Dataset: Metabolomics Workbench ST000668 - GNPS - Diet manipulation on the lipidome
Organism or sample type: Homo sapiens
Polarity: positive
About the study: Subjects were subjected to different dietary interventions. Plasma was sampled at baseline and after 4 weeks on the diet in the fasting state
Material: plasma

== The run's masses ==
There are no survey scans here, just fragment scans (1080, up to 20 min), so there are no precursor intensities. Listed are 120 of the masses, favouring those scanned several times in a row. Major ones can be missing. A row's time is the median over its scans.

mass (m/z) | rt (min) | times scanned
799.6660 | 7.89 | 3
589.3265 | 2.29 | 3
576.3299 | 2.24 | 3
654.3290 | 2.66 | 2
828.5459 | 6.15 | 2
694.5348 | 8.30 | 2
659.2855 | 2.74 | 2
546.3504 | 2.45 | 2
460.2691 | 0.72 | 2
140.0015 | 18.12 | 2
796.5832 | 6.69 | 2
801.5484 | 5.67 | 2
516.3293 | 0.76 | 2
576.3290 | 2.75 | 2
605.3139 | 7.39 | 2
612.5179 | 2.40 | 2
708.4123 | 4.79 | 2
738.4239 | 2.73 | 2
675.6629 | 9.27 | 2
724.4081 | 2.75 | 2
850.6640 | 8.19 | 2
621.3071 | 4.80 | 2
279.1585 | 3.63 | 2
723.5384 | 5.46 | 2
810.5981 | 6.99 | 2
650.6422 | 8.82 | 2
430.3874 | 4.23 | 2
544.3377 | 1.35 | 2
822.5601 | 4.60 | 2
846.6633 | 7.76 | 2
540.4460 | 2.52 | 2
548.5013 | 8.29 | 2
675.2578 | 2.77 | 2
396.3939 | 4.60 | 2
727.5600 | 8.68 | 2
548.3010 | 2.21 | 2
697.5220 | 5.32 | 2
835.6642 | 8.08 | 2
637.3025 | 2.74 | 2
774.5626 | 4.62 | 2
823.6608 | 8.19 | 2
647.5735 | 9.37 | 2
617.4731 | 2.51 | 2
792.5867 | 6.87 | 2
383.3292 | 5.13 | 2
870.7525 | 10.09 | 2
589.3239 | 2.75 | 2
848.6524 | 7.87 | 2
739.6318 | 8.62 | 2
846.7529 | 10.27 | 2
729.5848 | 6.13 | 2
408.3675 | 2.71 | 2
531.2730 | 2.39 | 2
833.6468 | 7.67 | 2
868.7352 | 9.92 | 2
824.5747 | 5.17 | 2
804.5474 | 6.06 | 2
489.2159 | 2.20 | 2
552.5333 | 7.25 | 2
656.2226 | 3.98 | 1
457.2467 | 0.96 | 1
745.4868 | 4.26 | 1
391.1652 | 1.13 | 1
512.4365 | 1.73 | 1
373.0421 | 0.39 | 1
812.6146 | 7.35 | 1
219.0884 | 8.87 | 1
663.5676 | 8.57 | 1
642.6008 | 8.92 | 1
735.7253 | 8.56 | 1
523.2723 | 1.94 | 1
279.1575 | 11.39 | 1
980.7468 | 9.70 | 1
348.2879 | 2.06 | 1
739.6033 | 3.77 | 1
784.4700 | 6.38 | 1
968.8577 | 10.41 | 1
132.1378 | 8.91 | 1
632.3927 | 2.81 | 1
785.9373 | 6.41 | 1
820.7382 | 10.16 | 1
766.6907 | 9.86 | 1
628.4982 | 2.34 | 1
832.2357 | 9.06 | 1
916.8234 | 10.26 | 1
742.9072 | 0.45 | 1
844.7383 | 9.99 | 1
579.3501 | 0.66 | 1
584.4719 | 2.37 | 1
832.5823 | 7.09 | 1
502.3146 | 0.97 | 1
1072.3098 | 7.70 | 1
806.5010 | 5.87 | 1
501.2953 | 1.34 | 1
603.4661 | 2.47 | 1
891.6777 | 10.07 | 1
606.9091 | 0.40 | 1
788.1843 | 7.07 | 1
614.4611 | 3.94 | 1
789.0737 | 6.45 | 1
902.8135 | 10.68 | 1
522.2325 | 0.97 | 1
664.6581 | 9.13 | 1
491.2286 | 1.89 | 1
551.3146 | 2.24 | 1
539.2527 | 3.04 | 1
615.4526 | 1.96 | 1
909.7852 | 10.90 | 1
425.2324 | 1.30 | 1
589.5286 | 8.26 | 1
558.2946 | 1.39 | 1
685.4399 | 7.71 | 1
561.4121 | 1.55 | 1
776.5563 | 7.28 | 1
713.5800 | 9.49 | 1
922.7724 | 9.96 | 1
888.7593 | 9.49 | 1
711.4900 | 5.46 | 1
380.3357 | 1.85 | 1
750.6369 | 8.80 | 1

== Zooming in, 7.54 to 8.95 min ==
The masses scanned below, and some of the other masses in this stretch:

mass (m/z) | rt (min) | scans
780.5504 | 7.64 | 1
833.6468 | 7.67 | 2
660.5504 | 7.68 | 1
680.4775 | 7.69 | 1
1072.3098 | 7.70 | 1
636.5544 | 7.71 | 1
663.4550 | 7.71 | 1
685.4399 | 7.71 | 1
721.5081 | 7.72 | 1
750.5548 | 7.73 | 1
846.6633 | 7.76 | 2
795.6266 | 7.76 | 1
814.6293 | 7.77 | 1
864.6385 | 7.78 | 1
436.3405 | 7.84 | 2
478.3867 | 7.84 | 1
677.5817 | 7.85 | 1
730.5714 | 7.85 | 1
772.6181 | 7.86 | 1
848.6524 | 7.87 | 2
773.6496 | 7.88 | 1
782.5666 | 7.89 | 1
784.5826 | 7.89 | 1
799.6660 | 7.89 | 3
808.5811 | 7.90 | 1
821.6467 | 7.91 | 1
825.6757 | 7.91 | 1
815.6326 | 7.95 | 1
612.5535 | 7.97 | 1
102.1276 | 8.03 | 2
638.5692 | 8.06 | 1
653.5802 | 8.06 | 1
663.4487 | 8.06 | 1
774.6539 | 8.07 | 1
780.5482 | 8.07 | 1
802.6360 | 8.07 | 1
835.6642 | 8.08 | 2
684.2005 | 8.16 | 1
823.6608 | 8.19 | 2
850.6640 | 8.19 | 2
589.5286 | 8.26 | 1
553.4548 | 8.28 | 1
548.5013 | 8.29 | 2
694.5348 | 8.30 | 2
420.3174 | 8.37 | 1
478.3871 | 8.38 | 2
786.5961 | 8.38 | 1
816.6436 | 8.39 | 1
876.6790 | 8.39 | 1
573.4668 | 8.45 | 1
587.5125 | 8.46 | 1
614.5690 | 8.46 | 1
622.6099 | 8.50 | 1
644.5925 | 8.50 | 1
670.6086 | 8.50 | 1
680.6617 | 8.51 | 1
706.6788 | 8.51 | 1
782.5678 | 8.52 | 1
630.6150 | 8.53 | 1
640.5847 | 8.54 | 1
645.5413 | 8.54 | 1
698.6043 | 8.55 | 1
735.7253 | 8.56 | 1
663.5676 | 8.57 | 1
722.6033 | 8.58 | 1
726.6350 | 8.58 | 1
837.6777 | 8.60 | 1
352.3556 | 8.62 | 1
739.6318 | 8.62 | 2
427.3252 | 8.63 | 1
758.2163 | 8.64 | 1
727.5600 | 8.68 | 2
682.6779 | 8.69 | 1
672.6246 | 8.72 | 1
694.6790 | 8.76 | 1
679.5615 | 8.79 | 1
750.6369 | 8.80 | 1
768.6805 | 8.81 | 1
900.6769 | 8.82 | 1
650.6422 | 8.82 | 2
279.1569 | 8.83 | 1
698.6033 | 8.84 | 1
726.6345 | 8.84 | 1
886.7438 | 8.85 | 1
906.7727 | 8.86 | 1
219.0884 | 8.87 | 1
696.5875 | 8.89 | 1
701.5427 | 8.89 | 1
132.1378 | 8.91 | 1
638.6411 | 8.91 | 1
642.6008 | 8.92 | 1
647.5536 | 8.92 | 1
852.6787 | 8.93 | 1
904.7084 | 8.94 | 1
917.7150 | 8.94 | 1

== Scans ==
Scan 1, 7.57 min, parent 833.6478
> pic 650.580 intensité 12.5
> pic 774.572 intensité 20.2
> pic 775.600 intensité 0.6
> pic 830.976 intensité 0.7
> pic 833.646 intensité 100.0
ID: [M+Na]+ of SM 42:3;O2, C47H91N2O6P. (p = 0.97).
Peak assignments: 774.572: C44H82NNaO6P+ (C3H9N lost) | 833.646: C47H91N2NaO6P+ (precursor)

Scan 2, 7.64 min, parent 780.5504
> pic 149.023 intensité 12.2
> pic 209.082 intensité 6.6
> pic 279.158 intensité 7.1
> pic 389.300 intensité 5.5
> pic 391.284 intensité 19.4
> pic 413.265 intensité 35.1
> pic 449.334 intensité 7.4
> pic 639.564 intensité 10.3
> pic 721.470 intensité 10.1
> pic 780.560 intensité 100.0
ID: Ion C44H79NO8P+, likely [M]+ of C44H79NO8P; structure open. (p = 0.71). Likely class: Glycerophospholipids.
Peak assignments: 149.023: C8H5O3+ | 209.082: C11H13O4+ | 279.158: C16H23O4+ | 391.284: C24H39O4+ | 780.560: C44H79NO8P+ (precursor)

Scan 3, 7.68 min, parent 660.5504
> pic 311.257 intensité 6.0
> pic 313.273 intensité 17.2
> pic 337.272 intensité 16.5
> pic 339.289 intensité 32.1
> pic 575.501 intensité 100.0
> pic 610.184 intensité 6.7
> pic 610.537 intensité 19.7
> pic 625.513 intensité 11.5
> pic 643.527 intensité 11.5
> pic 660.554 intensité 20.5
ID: Fragments are those of a diacylglycerol. Mass fits DG 38:5, C41H70O5, as [M+NH4]+.
Peak assignments: 311.257: C19H35O3+ | 313.273: C19H37O3+ | 337.272: C21H37O3+ | 339.289: C21H39O3+ | 575.501: C37H67O4+ (C4H7NO lost) | 610.537: C37H72NO5+ (C4H2 lost) | 625.513: C41H69O4+ (H2O + NH3 lost) | 643.527: C41H71O5+ (NH3 lost) | 660.554: C41H74NO5+ (precursor)

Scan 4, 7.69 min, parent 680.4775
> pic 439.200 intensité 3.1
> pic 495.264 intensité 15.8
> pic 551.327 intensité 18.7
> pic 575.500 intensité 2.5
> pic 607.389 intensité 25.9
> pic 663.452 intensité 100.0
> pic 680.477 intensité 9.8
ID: Likely Tris(2,4-di-tert-butylphenyl)phosphate, CC(C)(C)c1ccc(OP(=O)(Oc2ccc(C(C)(C)C)cc2C(C)(C)C)Oc2ccc(C(C)(C)C)cc2C(C)(C)C)c(C(C)(C)C)c1 (C42H63O4P, [M+NH4]+). (p = 0.73). Likely class: Organic phosphoric acids and derivatives.
Peak assignments: 495.264: C30H40O4P+ | 551.327: C34H48O4P+ | 607.389: C38H56O4P+ (C4H11N lost) | 663.452: C42H64O4P+ (NH3 lost) | 680.477: C42H67NO4P+ (precursor)
Structure candidates for C42H63O4P [M+NH4]+, most likely first: Tris(2,4-di-tert-butylphenyl)phosphate, CC(C)(C)c1ccc(OP(=O)(Oc2ccc(C(C)(C)C)cc2C(C)(C)C)Oc2ccc(C(C)(C)C)cc2C(C)(C)C)c(C(C)(C)C)c1 0.73 | tris(3,5-ditert-butylphenyl) phosphate, CC(C)(C)c1cc(OP(=O)(Oc2cc(C(C)(C)C)cc(C(C)(C)C)c2)Oc2cc(C(C)(C)C)cc(C(C)(C)C)c2)cc(C(C)(C)C)c1 0.04 | not listed 0.23

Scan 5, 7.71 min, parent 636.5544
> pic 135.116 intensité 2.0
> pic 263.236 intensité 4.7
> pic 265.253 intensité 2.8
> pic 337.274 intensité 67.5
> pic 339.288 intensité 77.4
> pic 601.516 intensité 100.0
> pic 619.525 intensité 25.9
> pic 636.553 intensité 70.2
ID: Lipid: DG 18:1_18:2 (C39H70O5, [M+NH4]+).
Peak assignments: 263.236: C18H31O+ | 337.274: C21H37O3+ | 339.288: C21H39O3+ | 601.516: C39H69O4+ (H2O + NH3 lost) | 619.525: C39H71O5+ (NH3 lost) | 636.553: C39H74NO5+ (precursor)

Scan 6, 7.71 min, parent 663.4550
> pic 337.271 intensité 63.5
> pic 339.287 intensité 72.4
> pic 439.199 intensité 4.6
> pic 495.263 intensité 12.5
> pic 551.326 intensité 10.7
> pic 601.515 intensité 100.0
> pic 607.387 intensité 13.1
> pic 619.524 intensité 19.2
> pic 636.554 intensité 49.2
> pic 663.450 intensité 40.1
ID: Comes out with scan 4, and together they fit one molecule, C42H63O4P, as [M+NH4]+ there and [M+H]+ here. That would make the ion C42H64O4P+.

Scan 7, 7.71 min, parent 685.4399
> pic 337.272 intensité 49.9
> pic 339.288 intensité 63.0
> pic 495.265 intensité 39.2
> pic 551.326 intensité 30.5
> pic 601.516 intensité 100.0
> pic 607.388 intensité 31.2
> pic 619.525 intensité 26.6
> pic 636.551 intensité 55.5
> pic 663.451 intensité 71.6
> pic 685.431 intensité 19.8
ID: Tentative composition C42H63NaO4P+. A better scan would help confirm this. Some main peaks are unassigned, so the spectrum may be mixed.

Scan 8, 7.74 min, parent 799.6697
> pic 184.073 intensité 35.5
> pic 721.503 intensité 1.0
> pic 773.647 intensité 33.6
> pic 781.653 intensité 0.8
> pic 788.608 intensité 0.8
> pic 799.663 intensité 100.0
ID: [M+H]+ of SM 41:2;O2, C46H91N2O6P (rule-based lipid annotation). Sum composition; the individual chains are not resolved.
Peak assignments: 184.073: C5H15NO4P+ | 773.647: C44H90N2O6P+ (C2H2 lost) | 799.663: C46H92N2O6P+ (precursor)

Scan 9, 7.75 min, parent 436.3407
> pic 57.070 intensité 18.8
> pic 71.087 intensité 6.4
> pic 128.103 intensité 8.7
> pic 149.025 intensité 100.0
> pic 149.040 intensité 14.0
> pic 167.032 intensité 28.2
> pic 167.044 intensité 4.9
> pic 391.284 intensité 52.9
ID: Ion C26H46NO4+, likely [M+NH4]+ of C26H42O4; structure open.

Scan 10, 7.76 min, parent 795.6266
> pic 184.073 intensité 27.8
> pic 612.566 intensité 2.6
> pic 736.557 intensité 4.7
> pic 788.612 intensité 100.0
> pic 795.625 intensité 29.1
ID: Tentative composition C44H89N2NaO6P+. A better scan would help confirm this. Some main peaks are unassigned, so the spectrum may be mixed.

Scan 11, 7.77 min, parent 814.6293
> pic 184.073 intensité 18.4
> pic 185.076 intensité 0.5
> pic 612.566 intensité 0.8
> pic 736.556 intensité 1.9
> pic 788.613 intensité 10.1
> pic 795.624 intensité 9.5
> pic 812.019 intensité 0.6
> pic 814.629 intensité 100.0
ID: PC 38:2, C46H88NO8P, [M+H]+; phosphatidylcholine by its class-specific fragments. Only the total of carbons and double bonds is known.
Peak assignments: 184.073: C5H15NO4P+ | 612.566: C41H74NO2+ | 788.613: C44H87NO8P+ (C2H2 lost) | 814.629: C46H89NO8P+ (precursor)

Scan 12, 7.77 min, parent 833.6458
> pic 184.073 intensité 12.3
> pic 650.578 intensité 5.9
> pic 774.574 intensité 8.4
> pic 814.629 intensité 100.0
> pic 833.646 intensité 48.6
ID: Tentative composition C47H91N2NaO6P+. A better scan would help confirm this. (p = 0.64).
Peak assignments: 774.574: C44H82NNaO6P+ (C3H9N lost) | 833.646: C47H91N2NaO6P+ (precursor)

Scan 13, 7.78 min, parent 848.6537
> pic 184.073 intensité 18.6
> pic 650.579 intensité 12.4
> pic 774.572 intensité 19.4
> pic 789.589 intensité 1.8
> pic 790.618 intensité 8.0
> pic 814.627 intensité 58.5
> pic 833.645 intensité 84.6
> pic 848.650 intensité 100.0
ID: Tentative composition C50H91NO7P+. A better scan would help confirm this. (p = 0.64).
Peak assignments: 184.073: C5H15NO4P+ | 774.572: C46H81NO6P+ (C4H10O lost) | 848.650: C50H91NO7P+ (precursor)

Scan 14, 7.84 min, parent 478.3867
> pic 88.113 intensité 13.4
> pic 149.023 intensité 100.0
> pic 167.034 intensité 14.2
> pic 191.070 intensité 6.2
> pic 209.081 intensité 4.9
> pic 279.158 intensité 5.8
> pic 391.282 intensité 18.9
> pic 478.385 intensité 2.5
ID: Tentative composition C29H52NO4+. A better scan would help confirm this. (p = 0.79).
Peak assignments: 88.113: C5H14N+ | 149.023: C8H5O3+ | 167.034: C8H7O4+ | 191.070: C11H11O3+ | 209.081: C11H13O4+ | 279.158: C16H23O4+ | 391.282: C24H39O4+ (C5H13N lost) | 478.385: C29H52NO4+ (precursor)

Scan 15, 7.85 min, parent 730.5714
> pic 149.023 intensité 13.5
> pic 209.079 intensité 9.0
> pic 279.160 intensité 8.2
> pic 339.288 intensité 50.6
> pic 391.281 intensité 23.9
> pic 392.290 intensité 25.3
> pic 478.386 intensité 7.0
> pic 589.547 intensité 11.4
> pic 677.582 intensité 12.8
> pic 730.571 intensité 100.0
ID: Probably PE O-36:2, C41H80NO7P, as [M+H]+. (p = 0.83).
Peak assignments: 149.023: C8H5O3+ | 209.079: C11H13O4+ | 279.160: C16H23O4+ | 339.288: C21H39O3+ | 391.281: C24H39O4+ | 392.290: C20H43NO4P+ | 478.386: C29H52NO4+ | 730.571: C41H81NO7P+ (precursor)

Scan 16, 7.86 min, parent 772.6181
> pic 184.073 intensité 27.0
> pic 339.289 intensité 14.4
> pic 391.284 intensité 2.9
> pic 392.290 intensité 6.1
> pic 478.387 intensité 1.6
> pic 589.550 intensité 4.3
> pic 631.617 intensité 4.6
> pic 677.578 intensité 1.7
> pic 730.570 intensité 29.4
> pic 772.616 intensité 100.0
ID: ether phosphatidylcholine; PC O-36:2; C44H86NO7P; [M+H]+.
Peak assignments: 184.073: C5H15NO4P+ | 339.289: C21H39O3+ | 391.284: C24H39O4+ | 392.290: C20H43NO4P+ | 478.387: C29H52NO4+ | 631.617: C39H84O3P+ | 677.578: C39H82O6P+ (C5H5NO lost) | 730.570: C41H81NO7P+ (C3H6 lost) | 772.616: C44H87NO7P+ (precursor)

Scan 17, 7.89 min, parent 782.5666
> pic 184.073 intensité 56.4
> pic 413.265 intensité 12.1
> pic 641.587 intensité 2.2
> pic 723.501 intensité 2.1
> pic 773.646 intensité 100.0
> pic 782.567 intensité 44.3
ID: Tentative composition C44H81NO8P+.

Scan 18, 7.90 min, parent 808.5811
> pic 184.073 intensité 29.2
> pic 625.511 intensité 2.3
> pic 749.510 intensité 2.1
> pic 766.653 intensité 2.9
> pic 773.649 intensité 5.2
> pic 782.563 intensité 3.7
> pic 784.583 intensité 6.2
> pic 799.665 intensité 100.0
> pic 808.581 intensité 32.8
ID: Tentative composition C44H84NNaO8P+. Some main peaks are unassigned, so the spectrum may be mixed.

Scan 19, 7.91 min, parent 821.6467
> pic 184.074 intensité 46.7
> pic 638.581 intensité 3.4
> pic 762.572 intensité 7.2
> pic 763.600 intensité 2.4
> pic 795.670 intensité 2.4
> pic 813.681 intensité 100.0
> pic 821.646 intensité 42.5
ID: Comes out with scan 8, and together they fit one molecule, C46H91N2O6P, as [M+H]+ there and [M+Na]+ here. The ion is then C46H91N2NaO6P+.

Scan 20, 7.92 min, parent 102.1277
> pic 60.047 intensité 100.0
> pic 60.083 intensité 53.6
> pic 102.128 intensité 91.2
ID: Tentative composition C6H16N+. Some main peaks are unassigned, so the spectrum may be mixed.

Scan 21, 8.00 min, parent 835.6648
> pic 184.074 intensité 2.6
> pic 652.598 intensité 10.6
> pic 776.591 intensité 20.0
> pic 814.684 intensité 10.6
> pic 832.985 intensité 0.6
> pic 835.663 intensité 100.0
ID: Ion C47H93N2NaO6P+, likely [M+Na]+ of C47H93N2O6P; structure open. (p = 0.81).
Peak assignments: 776.591: C44H84NNaO6P+ (C3H9N lost) | 835.663: C47H93N2NaO6P+ (precursor)

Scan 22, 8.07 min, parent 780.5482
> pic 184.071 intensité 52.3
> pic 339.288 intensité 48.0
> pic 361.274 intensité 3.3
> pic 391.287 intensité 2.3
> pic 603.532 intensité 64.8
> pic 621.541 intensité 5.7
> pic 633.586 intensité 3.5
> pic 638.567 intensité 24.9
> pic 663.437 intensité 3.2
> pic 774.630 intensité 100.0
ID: phosphatidylcholine; PC 36:5; C44H78NO8P; [M+H]+.
Peak assignments: 184.071: C5H15NO4P+ | 339.288: C21H39O3+ | 603.532: C39H71O4+

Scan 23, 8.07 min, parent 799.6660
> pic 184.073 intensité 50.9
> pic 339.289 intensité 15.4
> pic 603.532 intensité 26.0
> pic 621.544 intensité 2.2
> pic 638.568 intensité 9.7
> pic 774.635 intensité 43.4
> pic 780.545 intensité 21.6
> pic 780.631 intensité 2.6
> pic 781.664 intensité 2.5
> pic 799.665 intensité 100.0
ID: Fragments are those of a sphingomyelin. Mass fits SM 41:2;O2, C46H91N2O6P, as [M+H]+. Sum composition; the individual chains are not resolved.
Peak assignments: 184.073: C5H15NO4P+ | 799.665: C46H92N2O6P+ (precursor)

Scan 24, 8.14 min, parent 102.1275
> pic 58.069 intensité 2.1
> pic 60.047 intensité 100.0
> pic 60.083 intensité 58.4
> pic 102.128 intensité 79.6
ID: Tentative composition C6H16N+. Some main peaks are unassigned, so the spectrum may be mixed.

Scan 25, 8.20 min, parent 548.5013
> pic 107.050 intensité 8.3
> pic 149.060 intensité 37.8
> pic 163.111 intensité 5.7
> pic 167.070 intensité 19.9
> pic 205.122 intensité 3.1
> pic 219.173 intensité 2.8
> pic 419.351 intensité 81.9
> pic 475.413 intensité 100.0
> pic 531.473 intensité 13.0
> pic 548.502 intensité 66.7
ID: Composition C35H66NO3+; not identified further. (p = 1.00). Likely class: Fatty Acyls.
Peak assignments: 107.050: C7H7O+ | 149.060: C9H9O2+ | 163.111: C11H15O+ | 167.070: C9H11O3+ | 419.351: C27H47O3+ | 475.413: C31H55O3+ (C4H11N lost) | 531.473: C35H63O3+ (NH3 lost) | 548.502: C35H66NO3+ (precursor)

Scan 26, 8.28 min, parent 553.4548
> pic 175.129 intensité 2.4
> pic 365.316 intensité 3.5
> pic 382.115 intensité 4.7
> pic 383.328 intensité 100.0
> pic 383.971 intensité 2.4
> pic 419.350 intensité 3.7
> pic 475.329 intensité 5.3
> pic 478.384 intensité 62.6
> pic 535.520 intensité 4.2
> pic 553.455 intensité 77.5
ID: [M+Na]+ of C35H62O3; a weak lead is Irganox 1076, CCCCCCCCCCCCCCCCCCOC(=O)CCc1cc(C(C)(C)C)c(O)c(C(C)(C)C)c1 or something close to it. (p = 0.65) Likely class: Fatty Acyls. Another ion of the same compound would help confirm this.

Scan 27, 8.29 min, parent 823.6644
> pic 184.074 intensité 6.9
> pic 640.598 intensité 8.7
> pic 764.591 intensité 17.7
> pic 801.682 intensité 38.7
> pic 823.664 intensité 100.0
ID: Tentative composition C46H93N2NaO6P+.

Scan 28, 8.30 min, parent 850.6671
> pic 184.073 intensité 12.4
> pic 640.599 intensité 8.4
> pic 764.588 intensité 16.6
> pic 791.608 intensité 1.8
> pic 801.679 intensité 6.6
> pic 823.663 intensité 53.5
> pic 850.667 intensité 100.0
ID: Probably PC O-42:5, C50H92NO7P, as [M+H]+. (p = 0.71).
Peak assignments: 184.073: C5H15NO4P+ | 764.588: C45H83NO6P+ (C5H10O lost) | 823.663: C49H92O7P+ (HCN lost) | 850.667: C50H93NO7P+ (precursor)

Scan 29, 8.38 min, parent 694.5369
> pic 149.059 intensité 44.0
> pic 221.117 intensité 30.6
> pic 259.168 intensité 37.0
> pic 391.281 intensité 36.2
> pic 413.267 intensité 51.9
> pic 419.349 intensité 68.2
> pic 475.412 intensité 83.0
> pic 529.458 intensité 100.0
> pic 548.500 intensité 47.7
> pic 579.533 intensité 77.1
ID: Tentative composition C37H77NO8P+. A better scan would help confirm this. (p = 0.70).
Peak assignments: 149.059: C9H9O2+ | 221.117: C13H17O3+ | 259.168: C17H23O2+ | 413.267: C19H42O7P+ | 529.458: C35H61O3+ | 548.500: C35H66NO3+

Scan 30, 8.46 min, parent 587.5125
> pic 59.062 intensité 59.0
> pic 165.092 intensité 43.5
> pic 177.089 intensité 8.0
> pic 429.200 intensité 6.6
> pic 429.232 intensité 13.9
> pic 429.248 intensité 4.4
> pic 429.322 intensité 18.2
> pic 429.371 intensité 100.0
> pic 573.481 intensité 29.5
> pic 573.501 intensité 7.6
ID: Tentative composition C37H67N2O3+. Another ion of the same compound would help confirm this. (p = 0.53).
Peak assignments: 165.092: C10H13O2+ | 177.089: C11H13O2+ | 429.371: C29H49O2+ | 573.501: C36H65N2O3+ (CH2 lost)

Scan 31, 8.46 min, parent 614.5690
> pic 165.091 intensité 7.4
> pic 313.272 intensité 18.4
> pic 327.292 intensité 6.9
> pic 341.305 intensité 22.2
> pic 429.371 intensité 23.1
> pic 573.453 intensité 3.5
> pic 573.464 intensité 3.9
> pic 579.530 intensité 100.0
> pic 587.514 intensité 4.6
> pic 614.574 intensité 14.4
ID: Fragments are those of a diacylglycerol. Mass fits DG 34:0, C37H72O5, as [M+NH4]+.
Peak assignments: 165.091: C10H13O2+ | 313.272: C19H37O3+ | 341.305: C21H41O3+ | 579.530: C37H71O4+ (H2O + NH3 lost) | 614.574: C37H76NO5+ (precursor)

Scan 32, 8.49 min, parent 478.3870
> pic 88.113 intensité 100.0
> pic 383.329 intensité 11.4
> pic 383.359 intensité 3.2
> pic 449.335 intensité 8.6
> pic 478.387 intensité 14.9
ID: Tentative composition C29H52NO4+. A better scan would help confirm this.

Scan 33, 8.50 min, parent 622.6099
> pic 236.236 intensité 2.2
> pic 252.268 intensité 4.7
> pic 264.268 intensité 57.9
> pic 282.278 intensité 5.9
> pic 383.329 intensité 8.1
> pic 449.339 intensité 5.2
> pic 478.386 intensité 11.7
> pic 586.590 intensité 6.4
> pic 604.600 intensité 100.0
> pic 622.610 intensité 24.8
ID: Level 3: Cer 18:1;O2/22:0 | C40H79NO3 | [M+H]+.
Peak assignments: 252.268: C17H34N+ | 264.268: C18H34N+ | 282.278: C18H36NO+ | 586.590: C40H76NO+ (2 H2O lost) | 604.600: C40H78NO2+ (H2O lost) | 622.610: C40H80NO3+ (precursor)

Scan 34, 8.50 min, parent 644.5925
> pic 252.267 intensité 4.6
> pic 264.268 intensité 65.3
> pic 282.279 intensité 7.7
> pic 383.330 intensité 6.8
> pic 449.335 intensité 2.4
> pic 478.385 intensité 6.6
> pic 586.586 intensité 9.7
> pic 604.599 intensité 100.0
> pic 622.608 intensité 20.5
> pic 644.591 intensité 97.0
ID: Comes out with scan 33, and the two masses fit one molecule, C40H79NO3, as [M+H]+ there and [M+Na]+ here. That would make the ion C40H79NNaO3+.
Peak assignments: 252.267: C17H34N+ | 282.279: C18H36NO+ | 644.591: C40H79NNaO3+ (precursor)

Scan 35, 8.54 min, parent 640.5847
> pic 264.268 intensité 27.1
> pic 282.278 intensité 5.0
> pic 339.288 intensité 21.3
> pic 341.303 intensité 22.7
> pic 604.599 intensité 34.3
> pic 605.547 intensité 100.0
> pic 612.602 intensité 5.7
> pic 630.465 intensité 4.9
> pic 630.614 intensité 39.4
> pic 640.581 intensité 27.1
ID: Composition C39H78NO5+; not identified further. (p = 1.00). Likely class: Glycerolipids.
Peak assignments: 264.268: C18H34N+ | 282.278: C18H36NO+ | 339.288: C21H39O3+ | 341.303: C21H41O3+ | 605.547: C39H73O4+ (H2O + NH3 lost) | 640.581: C39H78NO5+ (precursor)

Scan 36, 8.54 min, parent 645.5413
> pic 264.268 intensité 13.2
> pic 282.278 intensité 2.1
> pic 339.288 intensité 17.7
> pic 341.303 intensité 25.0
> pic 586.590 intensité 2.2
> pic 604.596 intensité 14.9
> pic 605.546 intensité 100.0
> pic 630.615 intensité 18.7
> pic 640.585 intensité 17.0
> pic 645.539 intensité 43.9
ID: Ion C39H74NaO5+, likely [M+Na]+ of C39H74O5; structure open. (p = 0.98).
Peak assignments: 341.303: C21H41O3+ | 645.539: C39H74NaO5+ (precursor)

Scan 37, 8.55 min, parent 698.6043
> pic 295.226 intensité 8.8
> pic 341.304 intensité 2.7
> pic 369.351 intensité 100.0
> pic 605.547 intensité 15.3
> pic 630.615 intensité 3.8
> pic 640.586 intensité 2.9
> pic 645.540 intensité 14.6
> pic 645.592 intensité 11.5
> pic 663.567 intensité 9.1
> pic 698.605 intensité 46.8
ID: Ion C45H80NO4+, likely [M+NH4]+ of C45H76O4; structure open. (p = 0.95).
Peak assignments: 295.226: C18H31O3+ | 369.351: C27H45+ | 605.547: C39H73O4+ (C6H7N lost) | 663.567: C45H75O3+ (H2O + NH3 lost) | 698.605: C45H80NO4+ (precursor)

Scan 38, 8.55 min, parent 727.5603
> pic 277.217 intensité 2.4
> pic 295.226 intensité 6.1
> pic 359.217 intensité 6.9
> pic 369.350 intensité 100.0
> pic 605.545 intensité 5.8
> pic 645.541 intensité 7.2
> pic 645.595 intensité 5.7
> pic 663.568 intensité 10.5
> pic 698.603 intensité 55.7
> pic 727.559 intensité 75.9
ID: Probably CE 20:4;O2, C47H76O4, as [M+Na]+. Another ion of the same compound would help confirm this. (p = 0.79).
Peak assignments: 359.217: C20H32NaO4+ | 727.559: C47H76NaO4+ (precursor)

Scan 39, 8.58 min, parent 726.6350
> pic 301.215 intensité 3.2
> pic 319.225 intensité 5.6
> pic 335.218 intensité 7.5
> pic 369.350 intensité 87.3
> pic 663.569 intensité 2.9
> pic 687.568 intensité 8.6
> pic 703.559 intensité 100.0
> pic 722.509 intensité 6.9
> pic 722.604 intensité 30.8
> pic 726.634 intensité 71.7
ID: Tentative composition C47H84NO4+. A better scan would help confirm this.

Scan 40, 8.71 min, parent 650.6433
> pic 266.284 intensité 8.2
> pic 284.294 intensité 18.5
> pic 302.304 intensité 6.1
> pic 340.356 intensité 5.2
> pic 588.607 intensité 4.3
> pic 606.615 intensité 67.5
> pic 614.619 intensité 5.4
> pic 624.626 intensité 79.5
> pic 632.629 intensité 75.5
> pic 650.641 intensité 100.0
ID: Composition C42H84NO3+; not identified further. (p = 1.00).
Peak assignments: 266.284: C18H36N+ | 284.294: C18H38NO+ | 302.304: C18H40NO2+ | 340.356: C22H46NO+ | 588.607: C40H78NO+ (C2H6O2 lost) | 606.615: C40H80NO2+ (C2H4O lost) | 614.619: C42H80NO+ (2 H2O lost) | 624.626: C40H82NO3+ (C2H2 lost) | 632.629: C42H82NO2+ (H2O lost) | 650.641: C42H84NO3+ (precursor)

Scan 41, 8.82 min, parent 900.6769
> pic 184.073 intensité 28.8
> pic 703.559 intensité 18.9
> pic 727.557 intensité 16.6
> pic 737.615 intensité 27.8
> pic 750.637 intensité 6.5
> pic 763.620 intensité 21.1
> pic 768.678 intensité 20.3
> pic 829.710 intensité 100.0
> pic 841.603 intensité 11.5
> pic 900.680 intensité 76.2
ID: Tentative composition C52H96NNaO7P+. Another ion of the same compound would help confirm this. (p = 0.59).
Peak assignments: 841.603: C49H87NaO7P+ (C3H9N lost) | 900.680: C52H96NNaO7P+ (precursor)

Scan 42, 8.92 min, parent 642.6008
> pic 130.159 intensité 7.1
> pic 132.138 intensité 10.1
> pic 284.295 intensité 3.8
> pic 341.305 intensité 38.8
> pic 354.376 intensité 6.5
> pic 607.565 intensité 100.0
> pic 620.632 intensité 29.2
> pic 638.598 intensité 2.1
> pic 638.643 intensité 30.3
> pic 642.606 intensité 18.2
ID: Composition C39H80NO5+; not identified further. (p = 1.00). Likely class: Glycerolipids.
Peak assignments: 341.305: C21H41O3+ | 607.565: C39H75O4+ (H2O + NH3 lost) | 642.606: C39H80NO5+ (precursor)

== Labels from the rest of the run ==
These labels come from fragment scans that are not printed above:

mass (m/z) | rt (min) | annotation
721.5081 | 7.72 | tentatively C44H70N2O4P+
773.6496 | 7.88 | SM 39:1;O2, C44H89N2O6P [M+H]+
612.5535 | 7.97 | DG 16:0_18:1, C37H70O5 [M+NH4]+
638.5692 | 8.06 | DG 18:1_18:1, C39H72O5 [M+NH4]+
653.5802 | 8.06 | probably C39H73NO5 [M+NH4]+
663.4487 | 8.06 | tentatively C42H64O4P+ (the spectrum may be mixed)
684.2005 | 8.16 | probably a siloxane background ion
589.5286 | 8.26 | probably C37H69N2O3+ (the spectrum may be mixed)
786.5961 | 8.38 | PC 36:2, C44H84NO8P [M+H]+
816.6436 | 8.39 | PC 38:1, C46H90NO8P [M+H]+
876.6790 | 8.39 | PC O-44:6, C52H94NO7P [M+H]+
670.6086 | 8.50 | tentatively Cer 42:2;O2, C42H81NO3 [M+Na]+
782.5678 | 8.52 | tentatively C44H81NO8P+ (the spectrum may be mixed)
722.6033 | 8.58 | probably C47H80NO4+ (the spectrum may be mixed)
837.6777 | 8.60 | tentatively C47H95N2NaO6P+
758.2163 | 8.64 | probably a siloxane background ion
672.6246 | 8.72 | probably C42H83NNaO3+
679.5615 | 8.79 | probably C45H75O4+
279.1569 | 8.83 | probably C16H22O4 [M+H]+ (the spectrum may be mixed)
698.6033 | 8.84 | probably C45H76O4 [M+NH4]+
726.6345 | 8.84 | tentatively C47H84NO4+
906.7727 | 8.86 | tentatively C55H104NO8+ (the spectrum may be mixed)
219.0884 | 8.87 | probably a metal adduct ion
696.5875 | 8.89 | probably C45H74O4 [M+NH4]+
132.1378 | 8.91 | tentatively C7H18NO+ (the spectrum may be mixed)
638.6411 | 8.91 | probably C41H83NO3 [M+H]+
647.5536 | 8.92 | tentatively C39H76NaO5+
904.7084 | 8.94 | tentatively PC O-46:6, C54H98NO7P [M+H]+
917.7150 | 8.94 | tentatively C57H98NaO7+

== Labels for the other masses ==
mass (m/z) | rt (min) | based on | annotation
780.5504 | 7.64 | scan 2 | probably C44H79NO8P [M]+
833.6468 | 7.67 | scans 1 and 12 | SM 42:3;O2, C47H91N2O6P [M+Na]+
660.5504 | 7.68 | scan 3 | DG 38:5, C41H70O5 [M+NH4]+
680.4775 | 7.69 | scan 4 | likely Tris(2,4-di-tert-butylphenyl)phosphate, C42H63O4P [M+NH4]+, usually a lab contaminant
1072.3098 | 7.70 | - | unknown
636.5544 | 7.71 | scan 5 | DG 18:1_18:2, C39H70O5 [M+NH4]+
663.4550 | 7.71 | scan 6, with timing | probably [M+H]+ of the molecule that gives 680.4775 (likely Tris(2,4-di-tert-butylphenyl)phosphate), usually a lab contaminant
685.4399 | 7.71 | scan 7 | tentatively C42H63NaO4P+ (the spectrum may be mixed)
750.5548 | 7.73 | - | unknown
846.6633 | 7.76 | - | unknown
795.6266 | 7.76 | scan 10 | tentatively C44H89N2NaO6P+ (the spectrum may be mixed)
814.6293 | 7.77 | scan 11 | PC 38:2, C46H88NO8P [M+H]+
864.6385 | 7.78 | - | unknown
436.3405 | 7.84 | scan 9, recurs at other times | probably C26H42O4 [M+NH4]+ (perhaps background, or a peak's tail)
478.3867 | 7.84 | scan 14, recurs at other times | tentatively C29H52NO4+ (perhaps background, or a peak's tail)
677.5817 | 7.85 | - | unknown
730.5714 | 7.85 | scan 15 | likely PE O-36:2, C41H80NO7P [M+H]+
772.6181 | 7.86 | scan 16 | PC O-36:2, C44H86NO7P [M+H]+
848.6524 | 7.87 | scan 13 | tentatively C50H91NO7P+
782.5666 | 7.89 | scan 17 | tentatively C44H81NO8P+
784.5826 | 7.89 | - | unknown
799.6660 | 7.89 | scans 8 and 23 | SM 41:2;O2, C46H91N2O6P [M+H]+
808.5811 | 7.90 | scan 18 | tentatively C44H84NNaO8P+ (the spectrum may be mixed)
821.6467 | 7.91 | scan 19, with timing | probably [M+Na]+ of the molecule that gives 799.6660 (SM 41:2;O2)
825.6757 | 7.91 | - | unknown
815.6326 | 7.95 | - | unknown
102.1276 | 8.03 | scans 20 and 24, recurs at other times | tentatively C6H16N+ (the spectrum may be mixed) (perhaps background, or a peak's tail)
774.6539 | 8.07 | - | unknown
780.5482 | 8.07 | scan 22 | PC 36:5, C44H78NO8P [M+H]+
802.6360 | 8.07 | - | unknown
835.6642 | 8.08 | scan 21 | probably C47H93N2O6P [M+Na]+
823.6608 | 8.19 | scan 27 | tentatively C46H93N2NaO6P+
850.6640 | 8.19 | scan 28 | likely PC O-42:5, C50H92NO7P [M+H]+
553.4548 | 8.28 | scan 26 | tentatively Irganox 1076 or an isomer, C35H62O3 [M+Na]+, usually a lab contaminant
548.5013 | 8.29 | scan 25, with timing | probably [M+NH4]+ of the molecule that gives 553.4548 (tentatively Irganox 1076 or an isomer), usually a lab contaminant
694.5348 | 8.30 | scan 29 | tentatively C37H77NO8P+
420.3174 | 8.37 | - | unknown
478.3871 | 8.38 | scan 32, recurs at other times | tentatively C29H52NO4+ (perhaps background, or a peak's tail)
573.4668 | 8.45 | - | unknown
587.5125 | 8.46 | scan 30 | tentatively C37H67N2O3+
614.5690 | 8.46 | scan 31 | DG 34:0, C37H72O5 [M+NH4]+
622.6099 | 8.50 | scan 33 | Cer 18:1;O2/22:0, C40H79NO3 [M+H]+
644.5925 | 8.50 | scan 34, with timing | probably [M+Na]+ of the molecule that gives 622.6099 (Cer 18:1;O2/22:0)
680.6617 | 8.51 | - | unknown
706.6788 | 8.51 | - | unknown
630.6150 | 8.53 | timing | probably [M+H-H2O]+ of the molecule that gives 670.6086 (tentatively Cer 42:2;O2)
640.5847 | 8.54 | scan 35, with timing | probably [M+NH4]+ of the molecule that gives 645.5413 (C39H74O5)
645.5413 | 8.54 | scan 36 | probably C39H74O5 [M+Na]+
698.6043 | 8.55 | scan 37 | probably C45H76O4 [M+NH4]+
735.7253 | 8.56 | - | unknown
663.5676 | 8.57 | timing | probably [M+H-H2O]+ of the molecule that gives 698.6043 (C45H76O4)
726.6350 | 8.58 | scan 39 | tentatively C47H84NO4+
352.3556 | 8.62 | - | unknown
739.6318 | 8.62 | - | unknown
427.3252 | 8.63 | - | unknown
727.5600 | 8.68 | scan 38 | likely CE 20:4;O2, C47H76O4 [M+Na]+
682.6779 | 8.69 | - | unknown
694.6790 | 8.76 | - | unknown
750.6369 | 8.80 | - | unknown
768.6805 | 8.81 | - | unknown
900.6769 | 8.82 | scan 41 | tentatively C52H96NNaO7P+
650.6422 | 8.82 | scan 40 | C42H84NO3+
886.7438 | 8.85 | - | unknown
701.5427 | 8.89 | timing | probably [M+Na]+ of the molecule that gives 696.5875 (C45H74O4)
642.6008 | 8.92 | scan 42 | C39H80NO5+
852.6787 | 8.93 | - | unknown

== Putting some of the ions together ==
- At 7.69 min, 2 masses probably come from one molecule, likely Tris(2,4-di-tert-butylphenyl)phosphate (C42H63O4P), usually a lab contaminant: 680.4775 [M+NH4]+ and 663.4550 [M+H]+.
- At 7.89 min, 2 masses probably come from one molecule, SM 41:2;O2 (C46H91N2O6P): 799.6660 [M+H]+ and 821.6467 [M+Na]+.
- At 8.28 min, 2 masses probably come from one molecule, tentatively Irganox 1076 or an isomer (C35H62O3), usually a lab contaminant: 553.4548 [M+Na]+ and 548.5013 [M+NH4]+.
- At 8.50 min, 2 masses probably come from one molecule, Cer 18:1;O2/22:0 (C40H79NO3): 622.6099 [M+H]+ and 644.5925 [M+Na]+.
- At 8.50 min, 2 masses probably come from one molecule, tentatively Cer 42:2;O2 (C42H81NO3): 670.6086 [M+Na]+ and 630.6150 [M+H-H2O]+.
- At 8.54 min, 2 masses probably come from one molecule, C39H74O5: 645.5413 [M+Na]+ and 640.5847 [M+NH4]+.
- At 8.55 min, 2 masses probably come from one molecule, C45H76O4: 698.6043 [M+NH4]+ and 663.5676 [M+H-H2O]+.
- At 8.89 min, 2 masses probably come from one molecule, C45H74O4: 696.5875 [M+NH4]+ and 701.5427 [M+Na]+.